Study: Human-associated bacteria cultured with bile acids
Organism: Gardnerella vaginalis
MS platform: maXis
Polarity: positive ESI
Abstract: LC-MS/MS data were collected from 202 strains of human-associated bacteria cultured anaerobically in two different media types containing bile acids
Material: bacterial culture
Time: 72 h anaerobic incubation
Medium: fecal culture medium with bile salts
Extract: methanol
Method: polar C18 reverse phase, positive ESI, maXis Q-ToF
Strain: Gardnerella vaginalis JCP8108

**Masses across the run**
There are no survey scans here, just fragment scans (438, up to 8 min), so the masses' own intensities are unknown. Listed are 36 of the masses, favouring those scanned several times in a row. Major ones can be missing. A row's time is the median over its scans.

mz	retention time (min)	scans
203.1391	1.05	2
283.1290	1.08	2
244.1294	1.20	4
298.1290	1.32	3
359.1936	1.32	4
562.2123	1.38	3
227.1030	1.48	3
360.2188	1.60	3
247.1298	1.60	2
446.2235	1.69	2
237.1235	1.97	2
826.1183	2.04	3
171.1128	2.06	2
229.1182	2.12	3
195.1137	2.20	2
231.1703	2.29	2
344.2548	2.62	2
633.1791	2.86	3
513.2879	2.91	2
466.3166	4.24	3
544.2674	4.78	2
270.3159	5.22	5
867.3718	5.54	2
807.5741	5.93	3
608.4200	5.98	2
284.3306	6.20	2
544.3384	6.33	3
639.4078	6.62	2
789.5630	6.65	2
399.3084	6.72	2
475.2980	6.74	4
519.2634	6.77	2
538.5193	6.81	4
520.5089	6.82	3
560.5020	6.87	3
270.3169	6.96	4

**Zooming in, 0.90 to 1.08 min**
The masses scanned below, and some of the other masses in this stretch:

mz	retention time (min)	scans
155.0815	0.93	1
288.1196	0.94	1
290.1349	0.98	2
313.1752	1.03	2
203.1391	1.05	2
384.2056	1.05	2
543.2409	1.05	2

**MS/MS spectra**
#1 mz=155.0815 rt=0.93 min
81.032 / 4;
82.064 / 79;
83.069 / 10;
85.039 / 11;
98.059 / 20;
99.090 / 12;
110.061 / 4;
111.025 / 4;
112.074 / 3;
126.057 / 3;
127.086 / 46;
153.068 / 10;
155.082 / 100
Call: [M+H]+ of C7H10N2O2; probably Cyclo-prolylglycine, O=C1NCC(=O)N2CCCC12 or a near isomer. (p = 0.79). Likely class: Carboxylic acids and derivatives.
Peak assignments: 155.082: C7H11N2O2+ (precursor) | 127.086: C6H11N2O+ (CO lost) | 110.061: C6H8NO+ (CH3NO lost) | 98.059: C5H8NO+ (C2H3NO lost) | 85.039: C3H5N2O+ (C4H6O lost) | 82.064: C5H8N+ (C2H3NO2 lost)

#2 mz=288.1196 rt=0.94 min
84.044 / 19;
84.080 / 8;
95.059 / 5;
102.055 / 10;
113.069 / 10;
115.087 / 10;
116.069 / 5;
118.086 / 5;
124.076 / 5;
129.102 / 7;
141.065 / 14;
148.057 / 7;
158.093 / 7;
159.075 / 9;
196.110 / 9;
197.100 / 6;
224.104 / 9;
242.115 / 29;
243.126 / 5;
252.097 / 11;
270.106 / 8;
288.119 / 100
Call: Composition C11H18N3O6+; not identified further. A better scan would help confirm this. (p = 0.93).
Peak assignments: 288.119: C11H18N3O6+ (precursor) | 252.097: C11H14N3O4+ (2 H2O lost) | 224.104: C10H14N3O3+ (CH2O2 + H2O lost) | 158.093: C6H12N3O2+ (C5H6O4 lost) | 141.065: C6H9N2O2+ (C5H9NO4 lost) | 129.102: C6H13N2O+ (C5H5NO5 lost) | 124.076: C7H10NO+ (C4H8N2O5 lost) | 118.086: C5H12NO2+ (C6H6N2O4 lost) | 115.087: C5H11N2O+ (C6H7NO5 lost) | 102.055: C4H8NO2+ (C7H10N2O4 lost) | 84.044: C4H6NO+

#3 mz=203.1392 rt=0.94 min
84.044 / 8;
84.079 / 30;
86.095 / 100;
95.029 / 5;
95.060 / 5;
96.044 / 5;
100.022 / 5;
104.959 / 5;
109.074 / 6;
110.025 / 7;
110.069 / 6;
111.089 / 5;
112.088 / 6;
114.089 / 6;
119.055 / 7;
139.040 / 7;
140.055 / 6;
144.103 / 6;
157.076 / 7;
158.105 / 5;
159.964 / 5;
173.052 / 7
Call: C9H19N2O3+; most likely C9H18N2O3 as [M+H]+. No structure assigned. A better scan would help confirm this. (p = 0.74).
Peak assignments: 144.103: C7H14NO2+ (C2H5NO lost) | 110.025: C5H4NO2+ | 96.044: C5H6NO+ | 95.060: C5H7N2+ | 86.095: C5H12N+ (C4H7NO3 lost) | 84.044: C4H6NO+ (C5H13NO2 lost)

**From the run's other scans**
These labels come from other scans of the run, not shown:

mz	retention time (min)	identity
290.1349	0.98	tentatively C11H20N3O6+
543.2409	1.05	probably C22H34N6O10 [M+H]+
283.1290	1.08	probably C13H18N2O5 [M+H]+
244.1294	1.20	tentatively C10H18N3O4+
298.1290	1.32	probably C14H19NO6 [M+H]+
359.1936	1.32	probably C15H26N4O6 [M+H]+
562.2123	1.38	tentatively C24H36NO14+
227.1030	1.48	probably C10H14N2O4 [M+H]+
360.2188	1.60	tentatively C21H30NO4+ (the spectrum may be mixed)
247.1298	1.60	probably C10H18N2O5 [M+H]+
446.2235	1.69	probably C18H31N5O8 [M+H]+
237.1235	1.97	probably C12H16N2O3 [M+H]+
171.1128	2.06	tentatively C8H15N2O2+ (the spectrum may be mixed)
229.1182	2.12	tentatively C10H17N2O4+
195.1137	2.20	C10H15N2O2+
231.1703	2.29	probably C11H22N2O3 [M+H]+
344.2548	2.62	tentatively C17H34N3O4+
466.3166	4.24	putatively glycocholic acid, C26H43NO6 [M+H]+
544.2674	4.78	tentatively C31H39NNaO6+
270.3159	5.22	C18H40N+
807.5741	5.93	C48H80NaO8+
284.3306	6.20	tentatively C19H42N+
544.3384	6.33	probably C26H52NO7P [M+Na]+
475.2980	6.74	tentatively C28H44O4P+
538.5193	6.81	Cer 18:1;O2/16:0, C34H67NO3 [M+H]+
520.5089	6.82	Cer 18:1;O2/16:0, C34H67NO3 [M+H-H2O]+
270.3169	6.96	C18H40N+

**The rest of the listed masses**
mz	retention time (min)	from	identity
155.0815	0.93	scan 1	likely Cyclo-prolylglycine or an isomer, C7H10N2O2 [M+H]+
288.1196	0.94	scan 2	probably C11H18N3O6+
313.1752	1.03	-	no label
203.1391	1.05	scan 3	probably C9H18N2O3 [M+H]+
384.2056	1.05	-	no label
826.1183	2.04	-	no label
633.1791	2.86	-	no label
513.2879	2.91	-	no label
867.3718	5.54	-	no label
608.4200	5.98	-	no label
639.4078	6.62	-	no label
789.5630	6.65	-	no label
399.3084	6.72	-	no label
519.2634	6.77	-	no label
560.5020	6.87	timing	probably [M+Na]+ of the molecule that gives 538.5193 (Cer 18:1;O2/16:0)

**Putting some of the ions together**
- At 6.81 min, 2 masses probably come from one molecule, Cer 18:1;O2/16:0 (C34H67NO3): 538.5193 [M+H]+ and 560.5020 [M+Na]+.